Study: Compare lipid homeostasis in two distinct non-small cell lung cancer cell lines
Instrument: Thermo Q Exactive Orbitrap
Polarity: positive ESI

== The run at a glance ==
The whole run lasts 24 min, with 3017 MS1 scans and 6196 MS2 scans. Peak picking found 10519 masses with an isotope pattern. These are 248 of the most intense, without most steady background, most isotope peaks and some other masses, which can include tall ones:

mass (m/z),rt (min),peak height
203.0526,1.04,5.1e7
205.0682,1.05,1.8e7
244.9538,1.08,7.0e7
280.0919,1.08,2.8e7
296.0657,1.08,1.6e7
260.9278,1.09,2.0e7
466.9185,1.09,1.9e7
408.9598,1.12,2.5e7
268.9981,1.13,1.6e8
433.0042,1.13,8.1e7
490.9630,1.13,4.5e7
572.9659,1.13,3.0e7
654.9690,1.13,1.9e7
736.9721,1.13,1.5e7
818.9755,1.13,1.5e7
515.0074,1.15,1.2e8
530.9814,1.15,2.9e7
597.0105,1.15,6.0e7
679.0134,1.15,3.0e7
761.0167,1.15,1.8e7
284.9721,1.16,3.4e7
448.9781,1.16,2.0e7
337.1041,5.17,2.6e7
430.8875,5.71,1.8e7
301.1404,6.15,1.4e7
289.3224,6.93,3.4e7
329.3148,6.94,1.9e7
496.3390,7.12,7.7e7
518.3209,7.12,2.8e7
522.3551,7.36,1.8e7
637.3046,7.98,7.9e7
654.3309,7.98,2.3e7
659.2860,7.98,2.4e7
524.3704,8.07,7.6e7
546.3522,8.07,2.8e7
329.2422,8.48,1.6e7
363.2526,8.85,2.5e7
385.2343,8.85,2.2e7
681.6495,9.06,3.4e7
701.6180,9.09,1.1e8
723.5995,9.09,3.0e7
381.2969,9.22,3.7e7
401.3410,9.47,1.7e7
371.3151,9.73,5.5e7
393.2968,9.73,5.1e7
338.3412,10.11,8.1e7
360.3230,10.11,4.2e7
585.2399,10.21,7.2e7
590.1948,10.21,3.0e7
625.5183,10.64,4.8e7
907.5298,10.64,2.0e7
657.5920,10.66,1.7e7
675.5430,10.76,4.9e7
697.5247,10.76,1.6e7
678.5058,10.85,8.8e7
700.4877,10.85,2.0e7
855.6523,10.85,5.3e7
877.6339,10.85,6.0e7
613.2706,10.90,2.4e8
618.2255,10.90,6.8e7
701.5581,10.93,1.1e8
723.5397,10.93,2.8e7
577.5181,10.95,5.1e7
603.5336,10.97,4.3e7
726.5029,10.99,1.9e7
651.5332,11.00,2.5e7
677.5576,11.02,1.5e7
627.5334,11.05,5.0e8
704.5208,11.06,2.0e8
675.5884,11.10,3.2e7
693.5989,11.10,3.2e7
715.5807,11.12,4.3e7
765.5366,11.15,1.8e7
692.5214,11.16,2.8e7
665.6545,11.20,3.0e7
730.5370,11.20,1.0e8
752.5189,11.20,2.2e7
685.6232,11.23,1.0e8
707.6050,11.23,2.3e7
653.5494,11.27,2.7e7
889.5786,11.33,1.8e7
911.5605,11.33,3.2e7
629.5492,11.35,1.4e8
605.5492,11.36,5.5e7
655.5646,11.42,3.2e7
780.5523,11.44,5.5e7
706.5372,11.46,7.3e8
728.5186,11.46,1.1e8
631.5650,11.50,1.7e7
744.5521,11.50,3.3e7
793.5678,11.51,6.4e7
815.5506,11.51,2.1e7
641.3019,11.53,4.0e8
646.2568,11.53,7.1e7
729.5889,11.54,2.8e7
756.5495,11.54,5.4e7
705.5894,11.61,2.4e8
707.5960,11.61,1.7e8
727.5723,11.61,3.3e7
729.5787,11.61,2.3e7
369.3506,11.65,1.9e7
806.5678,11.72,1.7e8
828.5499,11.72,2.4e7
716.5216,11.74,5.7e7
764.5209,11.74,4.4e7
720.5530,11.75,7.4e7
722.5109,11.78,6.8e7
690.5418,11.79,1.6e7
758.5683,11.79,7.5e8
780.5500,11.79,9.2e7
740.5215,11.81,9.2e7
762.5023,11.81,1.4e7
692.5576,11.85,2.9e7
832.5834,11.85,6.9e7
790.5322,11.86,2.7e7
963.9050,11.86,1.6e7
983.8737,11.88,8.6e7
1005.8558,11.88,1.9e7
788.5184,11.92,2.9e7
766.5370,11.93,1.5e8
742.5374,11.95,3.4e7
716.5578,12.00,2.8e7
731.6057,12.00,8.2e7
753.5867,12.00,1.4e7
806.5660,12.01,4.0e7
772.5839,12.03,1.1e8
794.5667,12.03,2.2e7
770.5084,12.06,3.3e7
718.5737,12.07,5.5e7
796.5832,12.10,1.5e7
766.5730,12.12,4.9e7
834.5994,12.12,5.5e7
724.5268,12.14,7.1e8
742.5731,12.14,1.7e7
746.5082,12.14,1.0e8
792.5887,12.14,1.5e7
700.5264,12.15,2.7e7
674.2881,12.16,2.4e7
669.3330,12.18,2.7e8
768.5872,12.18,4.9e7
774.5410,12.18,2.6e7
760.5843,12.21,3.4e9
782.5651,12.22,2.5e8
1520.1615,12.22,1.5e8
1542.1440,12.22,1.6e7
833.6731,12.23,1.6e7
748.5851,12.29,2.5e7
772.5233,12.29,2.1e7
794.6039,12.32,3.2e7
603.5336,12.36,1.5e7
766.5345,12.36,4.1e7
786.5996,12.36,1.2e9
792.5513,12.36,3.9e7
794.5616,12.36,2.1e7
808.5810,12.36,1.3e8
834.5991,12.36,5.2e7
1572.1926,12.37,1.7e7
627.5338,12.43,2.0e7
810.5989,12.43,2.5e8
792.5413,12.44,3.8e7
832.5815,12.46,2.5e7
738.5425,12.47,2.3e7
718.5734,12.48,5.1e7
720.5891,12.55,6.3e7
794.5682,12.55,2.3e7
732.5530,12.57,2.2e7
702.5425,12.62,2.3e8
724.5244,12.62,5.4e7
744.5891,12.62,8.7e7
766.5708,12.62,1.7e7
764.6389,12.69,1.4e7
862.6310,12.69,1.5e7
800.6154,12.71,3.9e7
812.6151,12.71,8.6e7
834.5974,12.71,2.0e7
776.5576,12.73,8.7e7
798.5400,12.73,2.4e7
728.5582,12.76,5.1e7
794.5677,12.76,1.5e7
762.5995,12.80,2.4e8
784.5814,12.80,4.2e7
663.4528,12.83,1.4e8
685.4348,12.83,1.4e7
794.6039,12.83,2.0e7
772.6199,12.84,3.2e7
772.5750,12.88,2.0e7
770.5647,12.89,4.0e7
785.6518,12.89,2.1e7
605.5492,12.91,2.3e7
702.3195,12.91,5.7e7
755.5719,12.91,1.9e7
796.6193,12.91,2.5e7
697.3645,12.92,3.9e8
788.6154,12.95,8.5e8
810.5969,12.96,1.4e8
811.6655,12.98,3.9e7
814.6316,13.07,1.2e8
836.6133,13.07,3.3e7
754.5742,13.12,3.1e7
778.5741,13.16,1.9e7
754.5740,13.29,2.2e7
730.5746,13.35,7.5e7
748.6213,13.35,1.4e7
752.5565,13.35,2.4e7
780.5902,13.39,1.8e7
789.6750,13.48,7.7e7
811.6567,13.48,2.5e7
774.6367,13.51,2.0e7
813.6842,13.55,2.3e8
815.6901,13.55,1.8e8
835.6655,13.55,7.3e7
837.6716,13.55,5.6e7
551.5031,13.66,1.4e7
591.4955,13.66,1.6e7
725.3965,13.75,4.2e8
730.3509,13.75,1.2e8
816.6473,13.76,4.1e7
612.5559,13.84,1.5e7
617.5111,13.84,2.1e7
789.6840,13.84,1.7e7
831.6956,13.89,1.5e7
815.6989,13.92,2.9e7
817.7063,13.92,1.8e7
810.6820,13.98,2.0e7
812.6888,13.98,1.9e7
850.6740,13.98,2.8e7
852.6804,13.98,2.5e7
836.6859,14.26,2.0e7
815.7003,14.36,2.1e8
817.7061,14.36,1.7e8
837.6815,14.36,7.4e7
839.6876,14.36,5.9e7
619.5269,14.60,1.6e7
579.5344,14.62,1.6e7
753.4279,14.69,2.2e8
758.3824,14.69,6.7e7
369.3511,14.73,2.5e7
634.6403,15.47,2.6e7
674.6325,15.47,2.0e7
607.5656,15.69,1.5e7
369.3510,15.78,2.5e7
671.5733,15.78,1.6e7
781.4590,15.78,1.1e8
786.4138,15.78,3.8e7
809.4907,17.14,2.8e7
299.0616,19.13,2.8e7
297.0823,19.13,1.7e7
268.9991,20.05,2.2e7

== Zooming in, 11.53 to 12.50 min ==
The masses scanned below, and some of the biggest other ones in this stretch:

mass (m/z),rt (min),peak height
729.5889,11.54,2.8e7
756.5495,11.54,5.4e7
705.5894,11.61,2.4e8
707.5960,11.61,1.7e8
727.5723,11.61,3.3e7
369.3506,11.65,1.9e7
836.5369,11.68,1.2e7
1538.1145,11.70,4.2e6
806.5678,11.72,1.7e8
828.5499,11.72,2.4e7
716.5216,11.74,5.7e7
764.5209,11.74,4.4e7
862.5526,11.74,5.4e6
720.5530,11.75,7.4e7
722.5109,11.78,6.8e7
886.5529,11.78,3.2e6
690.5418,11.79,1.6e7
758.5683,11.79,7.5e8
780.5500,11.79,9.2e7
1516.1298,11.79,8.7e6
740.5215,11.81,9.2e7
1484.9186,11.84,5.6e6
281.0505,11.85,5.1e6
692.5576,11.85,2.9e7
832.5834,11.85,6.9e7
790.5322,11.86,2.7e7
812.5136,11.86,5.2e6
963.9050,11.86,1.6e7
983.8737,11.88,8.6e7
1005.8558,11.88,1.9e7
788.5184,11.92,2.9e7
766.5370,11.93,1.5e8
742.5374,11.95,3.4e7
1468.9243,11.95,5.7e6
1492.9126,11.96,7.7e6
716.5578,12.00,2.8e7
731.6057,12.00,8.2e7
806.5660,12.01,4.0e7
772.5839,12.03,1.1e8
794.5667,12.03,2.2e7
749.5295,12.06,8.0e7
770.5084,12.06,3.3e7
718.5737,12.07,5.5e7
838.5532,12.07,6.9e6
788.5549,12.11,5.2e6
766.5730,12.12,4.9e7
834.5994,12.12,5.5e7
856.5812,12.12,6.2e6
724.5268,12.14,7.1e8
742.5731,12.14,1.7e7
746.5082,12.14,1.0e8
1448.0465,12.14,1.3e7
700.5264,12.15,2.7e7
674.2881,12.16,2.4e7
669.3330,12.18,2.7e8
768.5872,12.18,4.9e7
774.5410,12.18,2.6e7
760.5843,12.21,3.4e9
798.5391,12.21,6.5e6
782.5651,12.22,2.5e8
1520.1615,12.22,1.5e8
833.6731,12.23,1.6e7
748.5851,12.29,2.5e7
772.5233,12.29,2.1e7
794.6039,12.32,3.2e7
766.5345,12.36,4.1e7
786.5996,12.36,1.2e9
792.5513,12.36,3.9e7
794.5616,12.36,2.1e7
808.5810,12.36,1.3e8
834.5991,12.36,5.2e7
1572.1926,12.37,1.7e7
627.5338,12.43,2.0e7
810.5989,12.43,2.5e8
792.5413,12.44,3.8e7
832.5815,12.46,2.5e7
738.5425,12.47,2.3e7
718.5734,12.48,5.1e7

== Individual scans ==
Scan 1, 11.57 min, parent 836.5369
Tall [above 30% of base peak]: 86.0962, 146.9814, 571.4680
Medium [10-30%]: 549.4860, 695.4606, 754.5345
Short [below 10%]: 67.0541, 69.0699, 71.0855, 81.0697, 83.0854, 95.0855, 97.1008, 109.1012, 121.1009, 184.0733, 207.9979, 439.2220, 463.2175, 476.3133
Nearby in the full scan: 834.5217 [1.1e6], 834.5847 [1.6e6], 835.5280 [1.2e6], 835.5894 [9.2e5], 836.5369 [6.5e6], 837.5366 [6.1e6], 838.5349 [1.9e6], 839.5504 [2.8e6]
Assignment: Small ions: 95.0855 C7H11+, 86.0962 C5H12N+, 81.0697 C6H9+. No formula scored well. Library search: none.

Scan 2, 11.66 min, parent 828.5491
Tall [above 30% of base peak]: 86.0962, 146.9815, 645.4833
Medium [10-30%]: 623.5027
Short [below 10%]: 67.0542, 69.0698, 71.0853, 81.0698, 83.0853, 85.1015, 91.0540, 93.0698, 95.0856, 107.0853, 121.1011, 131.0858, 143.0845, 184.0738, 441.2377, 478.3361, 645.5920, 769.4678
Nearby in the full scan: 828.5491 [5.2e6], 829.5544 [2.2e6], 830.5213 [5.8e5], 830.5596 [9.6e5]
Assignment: C46H80NNaO8P+; most likely C46H80NO8P as [M+Na]+. No structure assigned. Class: Glycerophospholipids.
Peak assignments: 67.0542 C5H7+ | 81.0698 C6H9+ | 83.0853 C6H11+ | 86.0962 C5H12N+ | 91.0540 C7H7+ | 93.0698 C7H9+ | 95.0856 C7H11+ | 146.9815 C2H5NaO4P+ | 623.5027 C41H67O4+ | 645.5920 C44H78NaO+ (C2H2NO7P lost)

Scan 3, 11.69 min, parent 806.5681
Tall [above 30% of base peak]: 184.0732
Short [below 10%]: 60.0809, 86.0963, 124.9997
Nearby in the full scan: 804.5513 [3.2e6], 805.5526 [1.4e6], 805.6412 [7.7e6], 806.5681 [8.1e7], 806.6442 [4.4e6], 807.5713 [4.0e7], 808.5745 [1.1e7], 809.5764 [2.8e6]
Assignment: Comes out with scan 2, and the two masses fit one molecule, C46H80NO8P, as [M+Na]+ there and [M+H]+ here. [M+H]+ of PC 38:6, C46H80NO8P (rule-based lipid annotation).
Peak assignments: 86.0963 C5H12N+ | 184.0732 C5H15NO4P+

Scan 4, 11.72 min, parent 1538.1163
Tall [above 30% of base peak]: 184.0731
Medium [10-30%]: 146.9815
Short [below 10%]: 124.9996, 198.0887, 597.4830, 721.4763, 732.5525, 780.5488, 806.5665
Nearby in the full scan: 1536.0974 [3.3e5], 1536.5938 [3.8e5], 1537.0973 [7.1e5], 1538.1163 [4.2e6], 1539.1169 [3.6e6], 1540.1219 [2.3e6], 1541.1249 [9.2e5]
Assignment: Probably PC 34:2, C42H80NO8P, as [2M+Na]+. Another ion of the same compound would help confirm this.
Peak assignments: 146.9815 C2H5NaO4P+

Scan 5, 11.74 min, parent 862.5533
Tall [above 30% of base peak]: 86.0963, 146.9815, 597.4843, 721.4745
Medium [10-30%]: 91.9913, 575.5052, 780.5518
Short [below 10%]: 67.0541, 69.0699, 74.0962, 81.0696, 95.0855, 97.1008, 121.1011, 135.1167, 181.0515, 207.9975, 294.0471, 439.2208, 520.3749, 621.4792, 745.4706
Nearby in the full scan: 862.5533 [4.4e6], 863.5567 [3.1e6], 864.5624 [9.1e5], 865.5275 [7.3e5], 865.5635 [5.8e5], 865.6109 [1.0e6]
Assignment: Small ions: 95.0855 C7H11+, 86.0963 C5H12N+, 81.0696 C6H9+, 74.0962 C4H12N+. No formula scored well. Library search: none.

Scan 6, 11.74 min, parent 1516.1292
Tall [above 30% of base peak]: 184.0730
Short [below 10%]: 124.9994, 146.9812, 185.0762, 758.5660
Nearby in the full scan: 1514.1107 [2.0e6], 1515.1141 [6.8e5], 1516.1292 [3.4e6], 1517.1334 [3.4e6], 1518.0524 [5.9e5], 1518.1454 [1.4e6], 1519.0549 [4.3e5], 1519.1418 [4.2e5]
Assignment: [2M+H]+ of PC 34:2, C42H80NO8P. Another ion of the same compound would help confirm this.
Peak assignments: 124.9994 C2H6O4P+ | 184.0730 C5H15NO4P+

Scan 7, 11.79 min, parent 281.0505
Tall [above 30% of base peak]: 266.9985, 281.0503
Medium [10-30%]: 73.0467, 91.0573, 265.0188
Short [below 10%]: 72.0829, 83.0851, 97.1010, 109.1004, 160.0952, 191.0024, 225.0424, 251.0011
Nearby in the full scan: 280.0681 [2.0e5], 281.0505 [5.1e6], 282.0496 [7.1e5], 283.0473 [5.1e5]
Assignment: Reads as siloxane background ion.

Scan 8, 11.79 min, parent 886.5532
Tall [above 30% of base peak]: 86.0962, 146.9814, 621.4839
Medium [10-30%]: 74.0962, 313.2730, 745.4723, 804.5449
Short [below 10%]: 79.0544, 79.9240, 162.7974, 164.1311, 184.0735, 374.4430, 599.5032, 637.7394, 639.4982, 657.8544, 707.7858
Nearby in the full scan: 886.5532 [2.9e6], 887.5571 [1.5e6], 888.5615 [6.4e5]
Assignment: Small ions: 86.0962 C5H12N+, 74.0962 C4H12N+. No formula scored well. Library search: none.

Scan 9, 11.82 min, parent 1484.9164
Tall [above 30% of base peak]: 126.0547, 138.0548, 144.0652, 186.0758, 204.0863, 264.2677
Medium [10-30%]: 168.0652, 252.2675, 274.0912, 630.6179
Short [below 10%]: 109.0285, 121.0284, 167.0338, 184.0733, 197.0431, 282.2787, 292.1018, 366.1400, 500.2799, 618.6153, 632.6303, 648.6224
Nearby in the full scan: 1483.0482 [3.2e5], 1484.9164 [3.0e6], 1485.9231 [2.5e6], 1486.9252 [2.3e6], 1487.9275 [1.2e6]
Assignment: Tentatively CCCCCCCCCCCCCC=CC(O)C(COC1OC(CO)C(OC2OC(CO)C(OC3OC(CO)C(O)C(O)C3NC(C)=O)C(OC3(C(=O)O)CC(O)C(NC(=O)CO)C(C(O)C(O)CO)O3)C2O)C(O)C1O)NC(=O)CCCCCCCCCCCCCCCCCCCCCCC or a related isomer (C73H133N3O27, [M+H]+).
Peak assignments: 126.0547 C6H8NO2+ | 138.0548 C7H8NO2+ | 144.0652 C6H10NO3+ | 168.0652 C8H10NO3+ | 186.0758 C8H12NO4+ | 204.0863 C8H14NO5+ | 252.2675 C17H34N+ | 264.2677 C18H34N+ | 274.0912 C11H16NO7+ | 282.2787 C18H36NO+ | 292.1018 C11H18NO8+

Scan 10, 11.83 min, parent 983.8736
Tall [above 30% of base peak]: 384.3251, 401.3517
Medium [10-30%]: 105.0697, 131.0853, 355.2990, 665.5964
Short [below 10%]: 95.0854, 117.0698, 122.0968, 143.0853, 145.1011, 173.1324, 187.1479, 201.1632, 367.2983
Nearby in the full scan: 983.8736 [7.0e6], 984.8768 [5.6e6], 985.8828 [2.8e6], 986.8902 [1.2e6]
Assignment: Small ions: 131.0853 C10H11+, 117.0698 C9H9+, 105.0697 C8H9+. No formula scored well. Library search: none.

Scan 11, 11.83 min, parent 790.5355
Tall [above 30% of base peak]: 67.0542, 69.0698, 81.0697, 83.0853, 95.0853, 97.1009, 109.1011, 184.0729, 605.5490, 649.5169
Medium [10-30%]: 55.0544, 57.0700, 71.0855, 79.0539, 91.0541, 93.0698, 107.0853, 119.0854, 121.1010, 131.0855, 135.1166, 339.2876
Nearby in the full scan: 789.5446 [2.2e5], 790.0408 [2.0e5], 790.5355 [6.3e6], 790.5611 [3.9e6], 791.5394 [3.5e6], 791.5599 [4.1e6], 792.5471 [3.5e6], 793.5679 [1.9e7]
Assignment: Tentative composition C45H77NO8P+. Another ion of the same compound would help confirm this.
Peak assignments: 55.0544 C4H7+ | 57.0700 C4H9+ | 67.0542 C5H7+ | 69.0698 C5H9+ | 71.0855 C5H11+ | 79.0539 C6H7+ | 81.0697 C6H9+ | 83.0853 C6H11+ | 91.0541 C7H7+ | 93.0698 C7H9+ | 95.0853 C7H11+ | 97.1009 C7H13+ | 107.0853 C8H11+ | 109.1011 C8H13+ | 119.0854 C9H11+ | 121.1010 C9H13+ | 131.0855 C10H11+ | 135.1166 C10H15+ | 184.0729 C5H15NO4P+ | 339.2876 C21H39O3+ | 605.5490 C39H73O4+ (C6H4NO4P lost) | 649.5169 C43H69O4+ (C2H8NO4P lost)

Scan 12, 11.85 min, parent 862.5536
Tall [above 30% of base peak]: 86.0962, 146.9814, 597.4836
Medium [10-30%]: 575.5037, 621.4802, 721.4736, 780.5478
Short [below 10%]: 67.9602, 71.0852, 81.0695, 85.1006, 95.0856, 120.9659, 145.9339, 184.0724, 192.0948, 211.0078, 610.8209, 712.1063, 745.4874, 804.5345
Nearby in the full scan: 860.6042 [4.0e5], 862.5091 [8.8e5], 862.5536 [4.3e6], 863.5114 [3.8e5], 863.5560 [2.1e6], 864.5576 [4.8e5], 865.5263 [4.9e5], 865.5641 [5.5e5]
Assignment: Tentative composition C46H82NNaO10P+. Another ion of the same compound would help confirm this.
Peak assignments: 81.0695 C6H9+ | 86.0962 C5H12N+ | 95.0856 C7H11+ | 146.9814 C2H5NaO4P+ | 575.5037 C37H67O4+ | 780.5478 C42H80NNaO8P+ (C4H2O2 lost)

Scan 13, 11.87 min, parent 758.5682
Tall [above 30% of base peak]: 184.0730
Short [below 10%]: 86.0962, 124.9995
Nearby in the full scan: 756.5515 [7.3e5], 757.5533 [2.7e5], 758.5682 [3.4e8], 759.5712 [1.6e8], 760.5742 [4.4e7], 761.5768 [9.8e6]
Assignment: Elutes with scan 6, and together they fit one molecule, C42H80NO8P, as [2M+H]+ there and [M+H]+ here. [M+H]+ of PC 34:2, C42H80NO8P.
Peak assignments: 86.0962 C5H12N+ | 184.0730 C5H15NO4P+

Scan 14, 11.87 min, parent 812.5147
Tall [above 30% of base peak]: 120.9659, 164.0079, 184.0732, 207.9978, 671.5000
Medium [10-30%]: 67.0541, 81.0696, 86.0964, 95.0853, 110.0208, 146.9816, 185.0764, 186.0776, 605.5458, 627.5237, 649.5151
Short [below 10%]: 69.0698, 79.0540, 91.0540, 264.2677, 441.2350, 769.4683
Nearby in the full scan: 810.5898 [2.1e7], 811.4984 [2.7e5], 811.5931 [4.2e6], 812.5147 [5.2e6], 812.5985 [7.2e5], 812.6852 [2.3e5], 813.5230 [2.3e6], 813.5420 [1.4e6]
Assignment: Tentative composition C45H76NNaO8P+.
Peak assignments: 67.0541 C5H7+ | 69.0698 C5H9+ | 79.0540 C6H7+ | 81.0696 C6H9+ | 86.0964 C5H12N+ | 91.0540 C7H7+ | 95.0853 C7H11+ | 110.0208 C3H5NNaO2+ | 146.9816 C2H5NaO4P+ | 164.0079 C2H8NNaO4P+ | 207.9978 C3H8NNaO6P+ | 264.2677 C18H34N+

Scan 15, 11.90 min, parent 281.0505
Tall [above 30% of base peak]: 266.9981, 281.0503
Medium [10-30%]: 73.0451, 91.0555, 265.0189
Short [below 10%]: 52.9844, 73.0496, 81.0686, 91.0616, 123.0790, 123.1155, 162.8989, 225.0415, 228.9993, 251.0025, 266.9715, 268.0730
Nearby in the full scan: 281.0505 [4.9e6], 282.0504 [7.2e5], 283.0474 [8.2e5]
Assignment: Reads as siloxane background ion.

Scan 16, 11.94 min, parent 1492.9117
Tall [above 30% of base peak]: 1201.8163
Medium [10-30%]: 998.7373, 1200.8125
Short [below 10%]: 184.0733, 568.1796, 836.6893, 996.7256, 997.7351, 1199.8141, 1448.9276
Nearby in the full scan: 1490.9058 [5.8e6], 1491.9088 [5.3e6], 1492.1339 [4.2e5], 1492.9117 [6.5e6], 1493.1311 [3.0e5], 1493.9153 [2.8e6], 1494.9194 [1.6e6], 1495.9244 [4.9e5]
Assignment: Tentative composition C73H133N3NaO26+. What was isolated is the M+2 isotope of that ion.

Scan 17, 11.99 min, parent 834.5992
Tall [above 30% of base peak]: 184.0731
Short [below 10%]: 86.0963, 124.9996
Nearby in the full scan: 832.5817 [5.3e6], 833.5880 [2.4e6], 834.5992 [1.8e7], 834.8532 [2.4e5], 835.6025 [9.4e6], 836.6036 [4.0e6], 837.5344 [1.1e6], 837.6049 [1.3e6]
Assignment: [M+H]+ of PC 40:6, C48H84NO8P.
Peak assignments: 86.0963 C5H12N+ | 184.0731 C5H15NO4P+

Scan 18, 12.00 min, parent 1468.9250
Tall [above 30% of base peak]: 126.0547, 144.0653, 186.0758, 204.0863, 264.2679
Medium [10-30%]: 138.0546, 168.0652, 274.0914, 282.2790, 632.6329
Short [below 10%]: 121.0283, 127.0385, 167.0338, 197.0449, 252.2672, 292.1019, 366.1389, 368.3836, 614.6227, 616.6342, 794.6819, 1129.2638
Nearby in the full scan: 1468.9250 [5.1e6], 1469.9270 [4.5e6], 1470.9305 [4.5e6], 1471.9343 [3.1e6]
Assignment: Tentatively GM2 d18:1/24:0, CCCCCCCCCCCCCC=CC(O)C(COC1OC(CO)C(OC2OC(CO)C(OC3OC(CO)C(O)C(O)C3NC(C)=O)C(OC3(C(=O)O)CC(O)C(NC(C)=O)C(C(O)C(O)CO)O3)C2O)C(O)C1O)NC(=O)CCCCCCCCCCCCCCCCCCCCCCC or a related isomer (C73H133N3O26, [M+H]+).
Peak assignments: 121.0283 C7H5O2+ | 126.0547 C6H8NO2+ | 138.0546 C7H8NO2+ | 144.0653 C6H10NO3+ | 168.0652 C8H10NO3+ | 186.0758 C8H12NO4+ | 204.0863 C8H14NO5+ | 252.2672 C17H34N+ | 264.2679 C18H34N+ | 274.0914 C11H16NO7+ | 282.2790 C18H36NO+ | 292.1019 C11H18NO8+ | 366.1389 C14H24NO10+
Structure candidates for C73H133N3O26 [M+H]+, most likely first: GM2 d18:1/24:0, CCCCCCCCCCCCCC=CC(O)C(COC1OC(CO)C(OC2OC(CO)C(OC3OC(CO)C(O)C(O)C3NC(C)=O)C(OC3(C(=O)O)CC(O)C(NC(C)=O)C(C(O)C(O)CO)O3)C2O)C(O)C1O)NC(=O)CCCCCCCCCCCCCCCCCCCCCCC (0.37) | something else (0.63)

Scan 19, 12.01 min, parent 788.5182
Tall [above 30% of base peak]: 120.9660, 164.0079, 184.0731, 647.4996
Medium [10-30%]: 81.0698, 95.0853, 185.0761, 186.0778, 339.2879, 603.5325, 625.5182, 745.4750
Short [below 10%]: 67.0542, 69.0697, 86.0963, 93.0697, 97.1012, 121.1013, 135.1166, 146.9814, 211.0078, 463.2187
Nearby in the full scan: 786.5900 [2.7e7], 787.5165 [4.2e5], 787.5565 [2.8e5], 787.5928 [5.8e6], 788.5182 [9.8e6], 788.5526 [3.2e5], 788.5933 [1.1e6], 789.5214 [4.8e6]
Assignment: Tentative composition C43H76NNaO8P+.
Peak assignments: 67.0542 C5H7+ | 69.0697 C5H9+ | 81.0698 C6H9+ | 86.0963 C5H12N+ | 93.0697 C7H9+ | 95.0853 C7H11+ | 97.1012 C7H13+ | 121.1013 C9H13+ | 135.1166 C10H15+ | 146.9814 C2H5NaO4P+ | 164.0079 C2H8NNaO4P+ | 339.2879 C21H39O3+ | 625.5182 C41H69O4+ (C2H7NNaO4P lost) | 647.4996 C41H68NaO4+ (C2H8NO4P lost) | 745.4750 C41H71NaO8P+ (C2H5N lost)

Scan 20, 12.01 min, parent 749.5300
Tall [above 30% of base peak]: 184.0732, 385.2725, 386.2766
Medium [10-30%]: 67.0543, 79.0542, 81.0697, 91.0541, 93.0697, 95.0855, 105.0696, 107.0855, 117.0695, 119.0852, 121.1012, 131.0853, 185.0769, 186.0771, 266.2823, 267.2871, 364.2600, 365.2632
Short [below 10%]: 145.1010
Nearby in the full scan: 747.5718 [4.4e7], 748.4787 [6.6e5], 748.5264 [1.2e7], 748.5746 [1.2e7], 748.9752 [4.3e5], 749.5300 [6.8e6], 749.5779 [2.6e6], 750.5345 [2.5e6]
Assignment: Ion formula C43H75NO7P+; adduct and structure open. Class: Glycerophospholipids. What was isolated is the M+1 isotope of that ion.

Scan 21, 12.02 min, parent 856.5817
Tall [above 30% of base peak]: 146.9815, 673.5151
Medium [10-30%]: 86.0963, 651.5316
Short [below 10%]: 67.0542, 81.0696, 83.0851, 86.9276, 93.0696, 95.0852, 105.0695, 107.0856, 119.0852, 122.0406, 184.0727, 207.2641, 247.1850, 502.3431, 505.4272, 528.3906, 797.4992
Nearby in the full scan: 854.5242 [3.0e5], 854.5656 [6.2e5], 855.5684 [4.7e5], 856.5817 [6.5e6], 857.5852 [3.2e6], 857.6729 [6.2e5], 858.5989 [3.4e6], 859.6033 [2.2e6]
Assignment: Elutes with scan 17, and together they fit one molecule, C48H84NO8P, as [M+H]+ there and [M+Na]+ here. Probably PC 40:6, C48H84NO8P, as [M+Na]+.
Peak assignments: 67.0542 C5H7+ | 81.0696 C6H9+ | 86.0963 C5H12N+ | 93.0696 C7H9+ | 95.0852 C7H11+ | 146.9815 C2H5NaO4P+

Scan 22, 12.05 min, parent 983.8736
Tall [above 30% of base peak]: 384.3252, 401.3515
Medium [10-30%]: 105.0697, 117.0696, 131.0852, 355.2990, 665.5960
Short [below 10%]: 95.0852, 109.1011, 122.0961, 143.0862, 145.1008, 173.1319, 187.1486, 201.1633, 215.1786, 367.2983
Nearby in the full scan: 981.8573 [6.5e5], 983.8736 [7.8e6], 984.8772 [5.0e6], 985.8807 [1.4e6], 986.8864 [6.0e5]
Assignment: Small ions: 131.0852 C10H11+, 117.0696 C9H9+, 105.0697 C8H9+. No formula scored well. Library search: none.

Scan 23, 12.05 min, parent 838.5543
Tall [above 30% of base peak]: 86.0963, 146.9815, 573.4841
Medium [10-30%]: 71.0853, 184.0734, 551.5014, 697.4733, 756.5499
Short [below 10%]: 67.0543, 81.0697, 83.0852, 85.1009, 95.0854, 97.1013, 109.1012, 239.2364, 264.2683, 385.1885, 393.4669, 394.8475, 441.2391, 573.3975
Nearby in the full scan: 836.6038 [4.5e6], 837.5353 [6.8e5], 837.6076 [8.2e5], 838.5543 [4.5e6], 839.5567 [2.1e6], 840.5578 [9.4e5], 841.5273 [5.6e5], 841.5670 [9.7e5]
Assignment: Small ions: 95.0854 C7H11+, 86.0963 C5H12N+, 71.0853 C5H11+. No formula scored well. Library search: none.

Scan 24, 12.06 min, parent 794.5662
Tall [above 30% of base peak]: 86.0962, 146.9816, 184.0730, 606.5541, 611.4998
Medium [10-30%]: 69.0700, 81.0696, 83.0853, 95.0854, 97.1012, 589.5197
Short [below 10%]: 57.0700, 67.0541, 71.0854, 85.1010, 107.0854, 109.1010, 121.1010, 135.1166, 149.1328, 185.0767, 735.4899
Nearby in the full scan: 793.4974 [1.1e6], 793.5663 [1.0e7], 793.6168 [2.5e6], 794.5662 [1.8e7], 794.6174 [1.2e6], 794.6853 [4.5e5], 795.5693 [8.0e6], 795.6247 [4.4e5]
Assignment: Tentative composition C43H82NNaO8P+.
Peak assignments: 57.0700 C4H9+ | 67.0541 C5H7+ | 69.0700 C5H9+ | 71.0854 C5H11+ | 81.0696 C6H9+ | 83.0853 C6H11+ | 85.1010 C6H13+ | 86.0962 C5H12N+ | 95.0854 C7H11+ | 97.1012 C7H13+ | 107.0854 C8H11+ | 109.1010 C8H13+ | 121.1010 C9H13+ | 135.1166 C10H15+ | 146.9816 C2H5NaO4P+ | 149.1328 C11H17+ | 589.5197 C38H69O4+ | 735.4899 C40H73NaO8P+ (C3H9N lost)

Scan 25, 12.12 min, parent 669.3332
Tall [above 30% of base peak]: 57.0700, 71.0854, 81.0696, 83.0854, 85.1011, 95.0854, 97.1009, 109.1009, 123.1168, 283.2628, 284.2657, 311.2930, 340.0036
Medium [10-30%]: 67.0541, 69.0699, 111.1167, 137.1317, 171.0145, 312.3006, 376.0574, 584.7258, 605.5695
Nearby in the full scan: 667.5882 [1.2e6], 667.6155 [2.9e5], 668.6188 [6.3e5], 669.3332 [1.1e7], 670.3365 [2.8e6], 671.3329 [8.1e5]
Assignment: Small ions: 137.1317 C10H17+, 123.1168 C9H15+, 111.1167 C8H15+, 109.1009 C8H13+, 97.1009 C7H13+, 95.0854 C7H11+, 85.1011 C6H13+, 83.0854 C6H11+, 81.0696 C6H9+, 71.0854 C5H11+, 69.0699 C5H9+, 67.0541 C5H7+, 57.0700 C4H9+. No formula scored well. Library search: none.

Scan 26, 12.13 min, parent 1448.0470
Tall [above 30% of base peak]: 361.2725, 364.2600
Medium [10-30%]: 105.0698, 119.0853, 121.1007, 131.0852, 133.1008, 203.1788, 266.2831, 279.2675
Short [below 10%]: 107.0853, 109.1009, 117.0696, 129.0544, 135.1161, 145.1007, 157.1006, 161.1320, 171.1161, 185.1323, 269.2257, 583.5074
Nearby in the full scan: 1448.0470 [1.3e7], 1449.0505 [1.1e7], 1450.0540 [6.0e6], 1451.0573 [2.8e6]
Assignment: Probably PE O-36:5, C41H74NO7P, as [2M+H]+. Another ion of the same compound would help confirm this.
Peak assignments: 105.0698 C8H9+ | 107.0853 C8H11+ | 109.1009 C8H13+ | 117.0696 C9H9+ | 119.0853 C9H11+ | 121.1007 C9H13+ | 129.0544 C6H9O3+ | 131.0852 C10H11+ | 133.1008 C10H13+ | 135.1161 C10H15+ | 145.1007 C11H13+ | 161.1320 C12H17+ | 171.1161 C13H15+ | 203.1788 C15H23+ | 266.2831 C18H36N+ | 279.2675 C19H35O+ | 361.2725 C23H37O3+ | 364.2600 C18H39NO4P+

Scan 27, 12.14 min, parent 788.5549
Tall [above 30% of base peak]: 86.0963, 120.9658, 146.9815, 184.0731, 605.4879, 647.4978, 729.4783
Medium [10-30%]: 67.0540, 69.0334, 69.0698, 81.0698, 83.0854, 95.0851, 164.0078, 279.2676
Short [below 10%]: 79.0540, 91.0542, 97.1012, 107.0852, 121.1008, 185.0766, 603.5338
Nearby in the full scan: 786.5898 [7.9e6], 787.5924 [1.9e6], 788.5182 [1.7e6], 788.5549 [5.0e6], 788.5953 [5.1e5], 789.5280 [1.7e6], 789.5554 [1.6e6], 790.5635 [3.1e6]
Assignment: Probably PC O-36:5, C44H80NO7P, as [M+Na]+.
Peak assignments: 67.0540 C5H7+ | 69.0334 C4H5O+ | 69.0698 C5H9+ | 79.0540 C6H7+ | 81.0698 C6H9+ | 83.0854 C6H11+ | 86.0963 C5H12N+ | 91.0542 C7H7+ | 95.0851 C7H11+ | 97.1012 C7H13+ | 107.0852 C8H11+ | 121.1008 C9H13+ | 146.9815 C2H5NaO4P+ | 164.0078 C2H8NNaO4P+ | 279.2676 C19H35O+ | 603.5338 C39H71O4+ (C5H9NNaO3P lost)

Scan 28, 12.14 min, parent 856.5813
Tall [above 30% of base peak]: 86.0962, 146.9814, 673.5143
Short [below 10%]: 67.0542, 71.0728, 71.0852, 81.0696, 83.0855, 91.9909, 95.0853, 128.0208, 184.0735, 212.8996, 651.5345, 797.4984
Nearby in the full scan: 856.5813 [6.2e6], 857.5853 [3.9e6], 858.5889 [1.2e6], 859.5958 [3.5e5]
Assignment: Appears at about the same time as scan 17, and together they fit one molecule, C48H84NO8P, as [M+H]+ there and [M+Na]+ here. Probably PC 40:6, C48H84NO8P, as [M+Na]+.
Peak assignments: 81.0696 C6H9+ | 83.0855 C6H11+ | 86.0962 C5H12N+ | 95.0853 C7H11+ | 146.9814 C2H5NaO4P+ | 651.5345 C43H71O4+

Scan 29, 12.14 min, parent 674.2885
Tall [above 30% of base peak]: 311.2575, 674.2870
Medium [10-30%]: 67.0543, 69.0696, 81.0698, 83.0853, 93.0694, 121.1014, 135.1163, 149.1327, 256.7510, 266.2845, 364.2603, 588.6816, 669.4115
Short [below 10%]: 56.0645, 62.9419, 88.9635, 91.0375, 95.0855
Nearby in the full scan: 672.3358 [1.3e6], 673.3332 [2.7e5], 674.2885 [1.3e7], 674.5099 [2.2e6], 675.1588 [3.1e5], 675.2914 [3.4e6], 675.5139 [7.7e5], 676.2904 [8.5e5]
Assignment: Small ions: 149.1327 C11H17+, 135.1163 C10H15+, 121.1014 C9H13+, 95.0855 C7H11+, 93.0694 C7H9+, 83.0853 C6H11+, 81.0698 C6H9+, 69.0696 C5H9+, 67.0543 C5H7+. Candidate ion formulas, none certain: C26H49N3O15P+, score 0.08. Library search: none.

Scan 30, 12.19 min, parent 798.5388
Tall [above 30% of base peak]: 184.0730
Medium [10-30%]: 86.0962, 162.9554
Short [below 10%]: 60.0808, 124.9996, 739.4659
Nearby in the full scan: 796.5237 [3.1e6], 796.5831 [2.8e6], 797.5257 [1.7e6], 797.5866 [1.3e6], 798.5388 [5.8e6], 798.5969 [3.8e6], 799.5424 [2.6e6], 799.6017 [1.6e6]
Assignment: Probably PC 34:1, C42H82NO8P, as [M+K]+. Another ion of the same compound would help confirm this.
Peak assignments: 86.0962 C5H12N+ | 162.9554 C2H5KO4P+

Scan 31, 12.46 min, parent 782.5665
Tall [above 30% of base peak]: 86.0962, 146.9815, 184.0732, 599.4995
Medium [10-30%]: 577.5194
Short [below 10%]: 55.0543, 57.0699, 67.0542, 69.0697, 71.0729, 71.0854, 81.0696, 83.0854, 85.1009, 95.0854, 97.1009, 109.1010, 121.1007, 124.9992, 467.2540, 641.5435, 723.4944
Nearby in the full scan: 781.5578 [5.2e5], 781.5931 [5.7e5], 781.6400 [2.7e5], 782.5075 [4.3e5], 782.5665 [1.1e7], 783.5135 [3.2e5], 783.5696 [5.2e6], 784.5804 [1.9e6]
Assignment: This mass peaks at the same time as that of scan 30, and the two masses fit one molecule, C42H82NO8P, as [M+K]+ there and [M+Na]+ here. [M+Na]+ of PC 34:1, C42H82NO8P.
Peak assignments: 57.0699 C4H9+ | 67.0542 C5H7+ | 69.0697 C5H9+ | 71.0854 C5H11+ | 81.0696 C6H9+ | 83.0854 C6H11+ | 86.0962 C5H12N+ | 95.0854 C7H11+ | 97.1009 C7H13+ | 146.9815 C2H5NaO4P+ | 577.5194 C37H69O4+ | 599.4995 C37H68NaO4+ (C5H14NO4P lost) | 723.4944 C39H73NaO8P+ (C3H9N lost)

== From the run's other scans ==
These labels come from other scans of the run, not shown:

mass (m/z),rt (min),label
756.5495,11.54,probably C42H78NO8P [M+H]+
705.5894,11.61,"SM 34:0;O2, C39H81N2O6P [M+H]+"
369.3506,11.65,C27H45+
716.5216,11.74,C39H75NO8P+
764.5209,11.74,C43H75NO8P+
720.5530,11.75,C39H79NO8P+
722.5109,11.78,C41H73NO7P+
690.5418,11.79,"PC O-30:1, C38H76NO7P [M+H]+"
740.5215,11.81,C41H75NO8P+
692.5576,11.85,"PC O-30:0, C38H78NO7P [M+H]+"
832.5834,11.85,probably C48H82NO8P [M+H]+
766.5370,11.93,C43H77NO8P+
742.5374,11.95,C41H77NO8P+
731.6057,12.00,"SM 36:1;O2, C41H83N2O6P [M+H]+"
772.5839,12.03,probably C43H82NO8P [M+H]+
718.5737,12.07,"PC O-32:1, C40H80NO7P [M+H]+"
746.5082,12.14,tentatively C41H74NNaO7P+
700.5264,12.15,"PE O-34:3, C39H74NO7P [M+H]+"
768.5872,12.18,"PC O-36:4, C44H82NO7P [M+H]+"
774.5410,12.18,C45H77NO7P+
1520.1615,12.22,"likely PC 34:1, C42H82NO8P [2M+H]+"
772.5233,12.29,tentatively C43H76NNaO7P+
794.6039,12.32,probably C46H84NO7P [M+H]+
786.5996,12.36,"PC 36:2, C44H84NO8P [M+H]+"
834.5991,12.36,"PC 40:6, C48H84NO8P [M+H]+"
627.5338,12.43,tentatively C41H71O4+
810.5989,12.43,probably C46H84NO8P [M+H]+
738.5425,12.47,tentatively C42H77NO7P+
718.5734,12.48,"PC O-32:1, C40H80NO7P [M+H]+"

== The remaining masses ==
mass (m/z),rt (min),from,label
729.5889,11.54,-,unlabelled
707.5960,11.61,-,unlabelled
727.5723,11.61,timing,probably [M+Na]+ of the molecule that gives 705.5894 (SM 34:0;O2)
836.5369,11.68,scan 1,unlabelled
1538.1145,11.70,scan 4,"likely PC 34:2, C42H80NO8P [2M+Na]+"
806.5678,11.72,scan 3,"PC 38:6, C46H80NO8P [M+H]+"
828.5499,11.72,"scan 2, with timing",probably [M+Na]+ of the molecule that gives 806.5678 (PC 38:6)
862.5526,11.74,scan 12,tentatively C46H82NNaO10P+
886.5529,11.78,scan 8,unlabelled
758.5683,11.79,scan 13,"PC 34:2, C42H80NO8P [M+H]+"
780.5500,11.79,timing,probably [M+Na]+ of the molecule that gives 758.5683 (PC 34:2)
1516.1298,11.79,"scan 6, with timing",probably [2M+H]+ of the molecule that gives 758.5683 (PC 34:2)
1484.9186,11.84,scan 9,"tentatively CCCCCCCCCCCCCC=CC(O)C(COC1OC(CO)C(OC2OC(CO)C(OC3OC(CO)C(O)C(O)C3NC(C)=O)C(OC3(C(=O)O)CC(O)C(NC(=O)CO)C(C(O)C(O)CO)O3)C2O)C(O)C1O)NC(=O)CCCCCCCCCCCCCCCCCCCCCCC or an isomer, C73H133N3O27 [M+H]+"
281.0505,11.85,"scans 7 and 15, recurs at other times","probably a siloxane background ion (perhaps background, or a peak's tail)"
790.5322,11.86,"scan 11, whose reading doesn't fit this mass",unlabelled
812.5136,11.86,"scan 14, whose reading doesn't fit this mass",unlabelled
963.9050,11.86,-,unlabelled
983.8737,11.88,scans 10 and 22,unlabelled
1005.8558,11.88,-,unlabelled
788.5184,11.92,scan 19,tentatively C43H76NNaO8P+
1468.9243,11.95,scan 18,"tentatively GM2 d18:1/24:0 or an isomer, C73H133N3O26 [M+H]+"
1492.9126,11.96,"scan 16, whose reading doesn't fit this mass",unlabelled
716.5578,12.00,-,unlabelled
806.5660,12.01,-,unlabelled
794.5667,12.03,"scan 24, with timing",probably [M+Na]+ of the molecule that gives 772.5839 (C43H82NO8P)
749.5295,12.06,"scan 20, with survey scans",probably an isotope peak of 748.5261
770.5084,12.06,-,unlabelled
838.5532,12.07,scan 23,unlabelled
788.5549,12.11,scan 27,"likely PC O-36:5, C44H80NO7P [M+Na]+"
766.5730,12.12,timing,probably [M+H]+ of the molecule that gives 788.5549 (likely PC O-36:5)
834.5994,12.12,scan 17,"PC 40:6, C48H84NO8P [M+H]+"
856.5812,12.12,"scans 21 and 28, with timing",probably [M+Na]+ of the molecule that gives 834.5994 (PC 40:6)
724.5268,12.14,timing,probably [M+H]+ of the molecule that gives 1448.0465 (likely PE O-36:5)
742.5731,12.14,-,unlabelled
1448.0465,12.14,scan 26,"likely PE O-36:5, C41H74NO7P [2M+H]+"
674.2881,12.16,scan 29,unlabelled
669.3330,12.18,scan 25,unlabelled
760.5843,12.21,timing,probably [M+H]+ of the molecule that gives 782.5651 (PC 34:1)
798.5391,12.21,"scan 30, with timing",probably [M+K]+ of the molecule that gives 782.5651 (PC 34:1)
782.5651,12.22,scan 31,"PC 34:1, C42H82NO8P [M+Na]+"
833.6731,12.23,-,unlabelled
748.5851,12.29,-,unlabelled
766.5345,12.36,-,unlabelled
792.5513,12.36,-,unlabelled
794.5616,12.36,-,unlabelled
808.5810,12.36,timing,probably [M+Na]+ of the molecule that gives 786.5996 (PC 36:2)
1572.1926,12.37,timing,probably [2M+H]+ of the molecule that gives 786.5996 (PC 36:2)
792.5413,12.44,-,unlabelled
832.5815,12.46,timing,probably [M+Na]+ of the molecule that gives 810.5989 (C46H84NO8P)

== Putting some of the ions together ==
- At 11.61 min, 2 masses probably come from one molecule, SM 34:0;O2 (C39H81N2O6P): 705.5894 [M+H]+ and 727.5723 [M+Na]+.
- At 11.72 min, 2 masses probably come from one molecule, PC 38:6 (C46H80NO8P): 806.5678 [M+H]+ and 828.5499 [M+Na]+.
- At 11.79 min, 3 masses probably come from one molecule, PC 34:2 (C42H80NO8P): 758.5683 [M+H]+, 780.5500 [M+Na]+ and 1516.1298 [2M+H]+.
- At 12.03 min, 2 masses probably come from one molecule, C43H82NO8P: 772.5839 [M+H]+ and 794.5667 [M+Na]+.
- At 12.11 min, 2 masses probably come from one molecule, likely PC O-36:5 (C44H80NO7P): 788.5549 [M+Na]+ and 766.5730 [M+H]+.
- At 12.12 min, 2 masses probably come from one molecule, PC 40:6 (C48H84NO8P): 834.5994 [M+H]+ and 856.5812 [M+Na]+.
- At 12.14 min, 2 masses probably come from one molecule, likely PE O-36:5 (C41H74NO7P): 1448.0465 [2M+H]+ and 724.5268 [M+H]+.
- At 12.22 min, 3 masses probably come from one molecule, PC 34:1 (C42H82NO8P): 782.5651 [M+Na]+, 760.5843 [M+H]+ and 798.5391 [M+K]+.
- At 12.36 min, 3 masses probably come from one molecule, PC 36:2 (C44H84NO8P): 786.5996 [M+H]+, 808.5810 [M+Na]+ and 1572.1926 [2M+H]+.
- At 12.43 min, 2 masses probably come from one molecule, C46H84NO8P: 810.5989 [M+H]+ and 832.5815 [M+Na]+.